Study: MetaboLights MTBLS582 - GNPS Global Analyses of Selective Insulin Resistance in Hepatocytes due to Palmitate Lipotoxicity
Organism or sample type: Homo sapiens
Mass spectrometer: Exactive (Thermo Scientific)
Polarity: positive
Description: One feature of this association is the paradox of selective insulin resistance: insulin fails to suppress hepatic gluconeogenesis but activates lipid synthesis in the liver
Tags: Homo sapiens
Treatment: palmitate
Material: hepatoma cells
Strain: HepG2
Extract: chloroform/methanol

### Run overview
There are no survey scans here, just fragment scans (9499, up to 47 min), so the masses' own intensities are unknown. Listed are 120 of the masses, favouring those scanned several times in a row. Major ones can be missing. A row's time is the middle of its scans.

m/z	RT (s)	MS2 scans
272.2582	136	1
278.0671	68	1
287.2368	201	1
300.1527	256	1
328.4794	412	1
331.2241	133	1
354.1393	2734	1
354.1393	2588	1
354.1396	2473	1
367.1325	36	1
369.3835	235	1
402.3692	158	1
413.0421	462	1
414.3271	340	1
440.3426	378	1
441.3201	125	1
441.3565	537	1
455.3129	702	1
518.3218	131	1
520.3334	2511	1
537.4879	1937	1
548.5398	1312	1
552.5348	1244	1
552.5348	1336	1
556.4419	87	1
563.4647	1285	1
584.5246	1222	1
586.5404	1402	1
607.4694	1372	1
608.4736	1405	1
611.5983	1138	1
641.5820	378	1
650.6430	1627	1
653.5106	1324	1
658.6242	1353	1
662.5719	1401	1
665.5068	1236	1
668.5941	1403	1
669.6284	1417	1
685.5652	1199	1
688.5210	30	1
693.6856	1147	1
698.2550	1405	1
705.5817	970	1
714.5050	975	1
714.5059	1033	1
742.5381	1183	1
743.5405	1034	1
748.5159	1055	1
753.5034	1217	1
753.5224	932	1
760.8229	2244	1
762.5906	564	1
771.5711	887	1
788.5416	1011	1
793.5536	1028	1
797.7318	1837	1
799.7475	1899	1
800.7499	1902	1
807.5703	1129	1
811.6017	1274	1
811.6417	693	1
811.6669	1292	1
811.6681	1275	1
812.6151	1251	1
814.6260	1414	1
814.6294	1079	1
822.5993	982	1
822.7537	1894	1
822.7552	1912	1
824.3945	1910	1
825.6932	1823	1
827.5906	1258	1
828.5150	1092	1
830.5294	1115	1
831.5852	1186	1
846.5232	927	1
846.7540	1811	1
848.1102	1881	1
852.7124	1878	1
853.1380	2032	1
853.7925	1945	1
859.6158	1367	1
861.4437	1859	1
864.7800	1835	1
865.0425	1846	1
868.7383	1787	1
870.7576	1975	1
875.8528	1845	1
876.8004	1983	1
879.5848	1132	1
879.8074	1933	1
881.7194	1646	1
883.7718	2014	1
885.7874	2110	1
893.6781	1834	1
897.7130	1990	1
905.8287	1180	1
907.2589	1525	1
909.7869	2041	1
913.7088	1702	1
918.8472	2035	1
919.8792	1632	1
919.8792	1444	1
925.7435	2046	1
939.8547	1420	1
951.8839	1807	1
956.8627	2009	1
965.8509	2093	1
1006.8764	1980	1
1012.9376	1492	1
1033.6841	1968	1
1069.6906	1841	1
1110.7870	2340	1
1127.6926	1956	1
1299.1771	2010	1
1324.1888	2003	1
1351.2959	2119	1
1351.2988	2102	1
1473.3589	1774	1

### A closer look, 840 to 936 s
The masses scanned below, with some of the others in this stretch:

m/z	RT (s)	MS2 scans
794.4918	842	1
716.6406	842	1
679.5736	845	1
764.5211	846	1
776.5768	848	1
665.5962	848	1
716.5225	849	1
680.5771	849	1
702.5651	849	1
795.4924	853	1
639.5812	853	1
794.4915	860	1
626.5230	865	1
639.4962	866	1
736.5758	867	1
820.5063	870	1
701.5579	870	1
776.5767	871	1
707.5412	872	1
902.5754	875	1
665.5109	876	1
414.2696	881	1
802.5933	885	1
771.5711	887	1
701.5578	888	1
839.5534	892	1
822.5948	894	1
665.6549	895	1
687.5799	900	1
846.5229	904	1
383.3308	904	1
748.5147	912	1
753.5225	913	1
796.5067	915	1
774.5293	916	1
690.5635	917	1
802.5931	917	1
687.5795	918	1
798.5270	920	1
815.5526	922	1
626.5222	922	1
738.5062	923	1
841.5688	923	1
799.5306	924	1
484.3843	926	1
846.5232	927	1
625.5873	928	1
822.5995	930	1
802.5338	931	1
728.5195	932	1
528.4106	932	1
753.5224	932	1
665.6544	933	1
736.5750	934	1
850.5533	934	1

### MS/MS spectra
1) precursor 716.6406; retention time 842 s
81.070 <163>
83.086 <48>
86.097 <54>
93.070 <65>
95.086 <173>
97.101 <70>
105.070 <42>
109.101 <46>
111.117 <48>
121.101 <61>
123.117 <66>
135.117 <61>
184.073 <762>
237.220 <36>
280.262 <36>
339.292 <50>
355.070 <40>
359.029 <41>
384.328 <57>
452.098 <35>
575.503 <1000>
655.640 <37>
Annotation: By mass alone: 123.117 C9H15+, 121.101 C9H13+, 97.101 C7H13+, 95.086 C7H11+, 93.070 C7H9+, 86.097 C5H12N+, 81.070 C6H9+.

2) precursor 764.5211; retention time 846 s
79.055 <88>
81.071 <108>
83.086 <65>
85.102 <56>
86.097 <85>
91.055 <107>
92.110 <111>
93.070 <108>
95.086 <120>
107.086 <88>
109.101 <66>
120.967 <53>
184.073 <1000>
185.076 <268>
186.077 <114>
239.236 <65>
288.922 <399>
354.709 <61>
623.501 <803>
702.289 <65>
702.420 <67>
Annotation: The ion is C43H75NO8P+.

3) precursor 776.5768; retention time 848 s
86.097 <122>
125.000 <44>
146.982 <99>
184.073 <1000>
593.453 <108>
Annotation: Ion C42H83NO9P+, likely [M+H]+ of C42H82NO9P; structure open. Likely class: Glycerophospholipids.
Fragment ions: 86.097: C5H12N+; 125.000: C2H6O4P+; 184.073: C5H15NO4P+

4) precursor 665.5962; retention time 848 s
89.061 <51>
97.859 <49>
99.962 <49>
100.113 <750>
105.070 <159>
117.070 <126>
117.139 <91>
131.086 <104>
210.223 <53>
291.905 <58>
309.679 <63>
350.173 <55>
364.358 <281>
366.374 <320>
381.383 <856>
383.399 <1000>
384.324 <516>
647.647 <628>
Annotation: By mass alone: 131.086 C10H11+, 117.139 C6H17N2+, 117.070 C9H9+, 105.070 C8H9+, 100.113 C6H14N+.

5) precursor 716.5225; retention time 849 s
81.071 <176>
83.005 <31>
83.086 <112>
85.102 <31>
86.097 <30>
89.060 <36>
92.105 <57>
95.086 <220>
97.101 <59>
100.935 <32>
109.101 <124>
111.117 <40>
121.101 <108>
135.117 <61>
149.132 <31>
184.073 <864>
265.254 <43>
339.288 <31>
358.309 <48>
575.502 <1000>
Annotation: The ion is C39H75NO8P+.
Fragment ions: 81.071: C6H9+; 83.086: C6H11+; 95.086: C7H11+; 97.101: C7H13+; 109.101: C8H13+; 121.101: C9H13+; 135.117: C10H15+; 184.073: C5H15NO4P+; 265.254: C18H33O+

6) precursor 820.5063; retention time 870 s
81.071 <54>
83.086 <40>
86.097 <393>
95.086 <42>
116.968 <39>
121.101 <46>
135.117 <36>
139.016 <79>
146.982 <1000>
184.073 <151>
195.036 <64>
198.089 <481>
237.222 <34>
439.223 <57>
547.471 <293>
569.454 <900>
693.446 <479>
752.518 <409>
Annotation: By mass alone: 86.097 C5H12N+, 81.071 C6H9+.

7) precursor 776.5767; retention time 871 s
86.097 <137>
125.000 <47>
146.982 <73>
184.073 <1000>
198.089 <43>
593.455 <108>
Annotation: Ion C42H83NO9P+, likely [M+H]+ of C42H82NO9P; structure open.
Fragment ions: 86.097: C5H12N+; 125.000: C2H6O4P+; 184.073: C5H15NO4P+; 198.089: C6H17NO4P+; 593.455: C32H66O7P+

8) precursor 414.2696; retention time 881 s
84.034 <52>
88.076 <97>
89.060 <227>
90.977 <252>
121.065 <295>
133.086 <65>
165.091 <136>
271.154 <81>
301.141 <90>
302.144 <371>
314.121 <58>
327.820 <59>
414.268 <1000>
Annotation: By mass alone: 121.065 C8H9O+, 89.060 C4H9O2+, 88.076 C4H10NO+. Commonly read as 89.060 (polyethylene glycol unit), though other structures fit.

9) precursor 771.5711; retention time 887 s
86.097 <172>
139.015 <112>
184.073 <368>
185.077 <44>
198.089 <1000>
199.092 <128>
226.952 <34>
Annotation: Tentative composition C43H81NO8P+.

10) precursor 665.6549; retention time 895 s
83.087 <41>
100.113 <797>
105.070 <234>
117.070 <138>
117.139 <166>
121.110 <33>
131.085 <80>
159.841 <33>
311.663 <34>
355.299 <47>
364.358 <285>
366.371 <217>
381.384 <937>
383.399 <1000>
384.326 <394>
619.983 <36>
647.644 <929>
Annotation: Ion C42H85N2O3+, likely [M+H]+ of C42H84N2O3; structure open.

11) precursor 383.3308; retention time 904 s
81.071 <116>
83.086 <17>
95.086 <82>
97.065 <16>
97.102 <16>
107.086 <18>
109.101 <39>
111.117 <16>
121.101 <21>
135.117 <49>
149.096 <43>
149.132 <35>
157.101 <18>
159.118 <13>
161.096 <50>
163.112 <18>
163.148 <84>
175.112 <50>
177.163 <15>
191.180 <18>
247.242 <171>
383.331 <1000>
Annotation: The ion is C27H43O+. Likely class: Steroids and steroid derivatives.
Fragment ions: 81.071: C6H9+; 83.086: C6H11+; 95.086: C7H11+; 97.065: C6H9O+; 97.102: C7H13+; 107.086: C8H11+; 109.101: C8H13+; 111.117: C8H15+; 121.101: C9H13+; 135.117: C10H15+; 149.096: C10H13O+; 157.101: C12H13+; 159.118: C12H15+; 161.096: C11H13O+; 163.112: C11H15O+; 163.148: C12H19+; 175.112: C12H15O+; 191.180: C14H23+; 383.331: precursor

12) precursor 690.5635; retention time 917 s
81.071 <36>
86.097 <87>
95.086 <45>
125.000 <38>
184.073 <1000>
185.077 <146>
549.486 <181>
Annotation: By mass alone: 86.097 C5H12N+. Candidate ion formulas, none certain: C40H77NNaO6+, score 0.09.

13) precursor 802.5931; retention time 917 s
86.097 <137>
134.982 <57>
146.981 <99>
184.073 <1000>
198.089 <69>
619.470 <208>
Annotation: Likely the lipid PC 36:2;O (C44H84NO9P, [M+H]+).
Fragment ions: 86.097: C5H12N+; 184.073: C5H15NO4P+; 198.089: C6H17NO4P+; 619.470: C34H68O7P+

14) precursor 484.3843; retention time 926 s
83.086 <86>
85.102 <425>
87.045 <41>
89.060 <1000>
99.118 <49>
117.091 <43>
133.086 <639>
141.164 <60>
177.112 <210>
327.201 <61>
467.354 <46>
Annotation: Tentatively CCCCCCCCCCOCCOCCOCCOCCOCCOCCOCCO or a related isomer (C24H50O8, [M+NH4]+).
Fragment ions: 83.086: C6H11+; 85.102: C6H13+; 87.045: C4H7O2+; 89.060: C4H9O2+; 99.118: C7H15+; 117.091: C6H13O2+; 133.086: C6H13O3+; 141.164: C10H21+; 177.112: C8H17O4+

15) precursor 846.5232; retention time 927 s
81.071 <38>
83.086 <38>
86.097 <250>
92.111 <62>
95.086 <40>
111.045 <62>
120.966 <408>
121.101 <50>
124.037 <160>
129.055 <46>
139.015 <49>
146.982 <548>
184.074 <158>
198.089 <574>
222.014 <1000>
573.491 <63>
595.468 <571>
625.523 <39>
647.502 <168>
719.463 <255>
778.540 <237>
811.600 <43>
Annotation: Tentatively the lipid PS 39:5 (C45H78NO10P, [M+Na]+). Another ion of the same compound would help confirm this.
Fragment ions: 86.097: C5H12N+; 111.045: C6H7O2+; 121.101: C9H13+; 124.037: C4H7NNaO2+; 129.055: C6H9O3+; 146.982: C2H5NaO4P+; 573.491: C37H65O4+

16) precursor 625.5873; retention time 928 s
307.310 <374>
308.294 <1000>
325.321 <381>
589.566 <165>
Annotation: Tentative composition C38H77N2O4+. Another ion of the same compound would help confirm this.

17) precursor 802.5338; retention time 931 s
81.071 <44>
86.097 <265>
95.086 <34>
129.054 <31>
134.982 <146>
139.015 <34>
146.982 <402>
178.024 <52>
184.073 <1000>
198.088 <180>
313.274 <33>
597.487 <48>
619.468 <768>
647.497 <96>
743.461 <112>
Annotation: Tentative composition C44H78NNaO8P+.
Fragment ions: 81.071: C6H9+; 86.097: C5H12N+; 134.982: CH5NaO4P+; 146.982: C2H5NaO4P+; 198.088: C10H14O4+•

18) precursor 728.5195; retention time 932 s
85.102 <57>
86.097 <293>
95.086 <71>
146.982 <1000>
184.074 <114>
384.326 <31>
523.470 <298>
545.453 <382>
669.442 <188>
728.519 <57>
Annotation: Ion C38H76NNaO8P+, likely [M+Na]+ of C38H76NO8P; structure open. Likely class: Glycerophospholipids.
Fragment ions: 85.102: C6H13+; 86.097: C5H12N+; 95.086: C7H11+; 146.982: C2H5NaO4P+; 523.470: C31H64NaO4+; 728.519: precursor

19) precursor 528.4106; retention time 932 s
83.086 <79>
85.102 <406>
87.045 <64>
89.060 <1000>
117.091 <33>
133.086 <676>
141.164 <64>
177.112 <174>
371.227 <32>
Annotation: Tentatively CCCCCCCCCCOCCOCCOCCOCCOCCOCCOCCOCCO or a related isomer (C26H54O9, [M+NH4]+).
Fragment ions: 83.086: C6H11+; 85.102: C6H13+; 87.045: C4H7O2+; 89.060: C4H9O2+; 133.086: C6H13O3+; 141.164: C10H21+; 177.112: C8H17O4+

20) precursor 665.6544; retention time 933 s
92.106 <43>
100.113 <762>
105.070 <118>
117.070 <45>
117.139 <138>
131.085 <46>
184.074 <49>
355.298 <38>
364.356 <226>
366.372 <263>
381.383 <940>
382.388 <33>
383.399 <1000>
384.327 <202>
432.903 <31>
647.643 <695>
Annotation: By mass alone: 117.139 C6H17N2+, 105.070 C8H9+, 100.113 C6H14N+.

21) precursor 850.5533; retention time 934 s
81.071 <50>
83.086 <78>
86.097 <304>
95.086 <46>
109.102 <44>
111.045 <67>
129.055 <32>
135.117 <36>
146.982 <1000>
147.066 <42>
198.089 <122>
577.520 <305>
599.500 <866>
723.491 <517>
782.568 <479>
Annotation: By mass alone: 111.045 C6H7O2+, 86.097 C5H12N+, 83.086 C6H11+.

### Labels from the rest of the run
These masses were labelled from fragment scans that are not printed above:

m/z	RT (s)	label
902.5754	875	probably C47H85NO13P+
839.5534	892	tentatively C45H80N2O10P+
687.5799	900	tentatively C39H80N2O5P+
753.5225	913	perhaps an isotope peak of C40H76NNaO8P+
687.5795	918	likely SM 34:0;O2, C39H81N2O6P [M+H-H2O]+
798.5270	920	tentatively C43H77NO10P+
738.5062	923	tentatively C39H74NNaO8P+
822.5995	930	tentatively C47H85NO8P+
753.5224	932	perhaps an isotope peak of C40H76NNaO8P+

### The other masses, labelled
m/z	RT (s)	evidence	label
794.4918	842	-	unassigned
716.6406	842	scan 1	unassigned
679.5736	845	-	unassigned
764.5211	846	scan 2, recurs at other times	probably C43H75NO8P+ (perhaps background, or a peak's tail)
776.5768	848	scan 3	probably C42H82NO9P [M+H]+
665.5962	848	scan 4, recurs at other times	unassigned (perhaps background, or a peak's tail)
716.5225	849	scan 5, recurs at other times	C39H75NO8P+ (perhaps background, or a peak's tail)
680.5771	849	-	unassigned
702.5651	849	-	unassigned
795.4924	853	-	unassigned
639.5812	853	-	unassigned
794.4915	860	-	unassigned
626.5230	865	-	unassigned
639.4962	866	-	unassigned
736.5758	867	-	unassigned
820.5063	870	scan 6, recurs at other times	unassigned (perhaps background, or a peak's tail)
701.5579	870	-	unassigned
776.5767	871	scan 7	probably C42H82NO9P [M+H]+
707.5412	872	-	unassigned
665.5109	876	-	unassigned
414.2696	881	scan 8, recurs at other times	unassigned (perhaps background, or a peak's tail)
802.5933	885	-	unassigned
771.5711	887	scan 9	perhaps an isotope peak of C43H81NO8P+
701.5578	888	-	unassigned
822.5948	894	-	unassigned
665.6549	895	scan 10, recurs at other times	probably C42H84N2O3 [M+H]+ (perhaps background, or a peak's tail)
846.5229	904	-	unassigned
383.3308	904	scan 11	C27H43O+
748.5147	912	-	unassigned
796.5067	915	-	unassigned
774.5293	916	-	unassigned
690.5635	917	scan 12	unassigned
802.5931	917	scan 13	likely PC 36:2;O, C44H84NO9P [M+H]+
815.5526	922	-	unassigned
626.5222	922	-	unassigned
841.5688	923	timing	probably [M+NH4]+ of the molecule that gives 846.5232 (tentatively PS 39:5)
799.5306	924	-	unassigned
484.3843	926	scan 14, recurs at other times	tentatively CCCCCCCCCCOCCOCCOCCOCCOCCOCCOCCO or an isomer, C24H50O8 [M+NH4]+, usually a lab contaminant (perhaps background, or a peak's tail)
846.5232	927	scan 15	tentatively PS 39:5, C45H78NO10P [M+Na]+
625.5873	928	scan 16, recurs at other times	tentatively C38H77N2O4+ (perhaps background, or a peak's tail)
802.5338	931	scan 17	tentatively C44H78NNaO8P+
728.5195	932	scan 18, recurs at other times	probably C38H76NO8P [M+Na]+ (perhaps background, or a peak's tail)
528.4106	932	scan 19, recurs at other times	tentatively CCCCCCCCCCOCCOCCOCCOCCOCCOCCOCCOCCO or an isomer, C26H54O9 [M+NH4]+, usually a lab contaminant (perhaps background, or a peak's tail)
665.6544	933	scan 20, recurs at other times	unassigned (perhaps background, or a peak's tail)
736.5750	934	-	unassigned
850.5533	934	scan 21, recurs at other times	unassigned (perhaps background, or a peak's tail)

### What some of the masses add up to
- At 927 s, 2 masses probably come from one molecule, tentatively PS 39:5 (C45H78NO10P): 846.5232 [M+Na]+ and 841.5688 [M+NH4]+.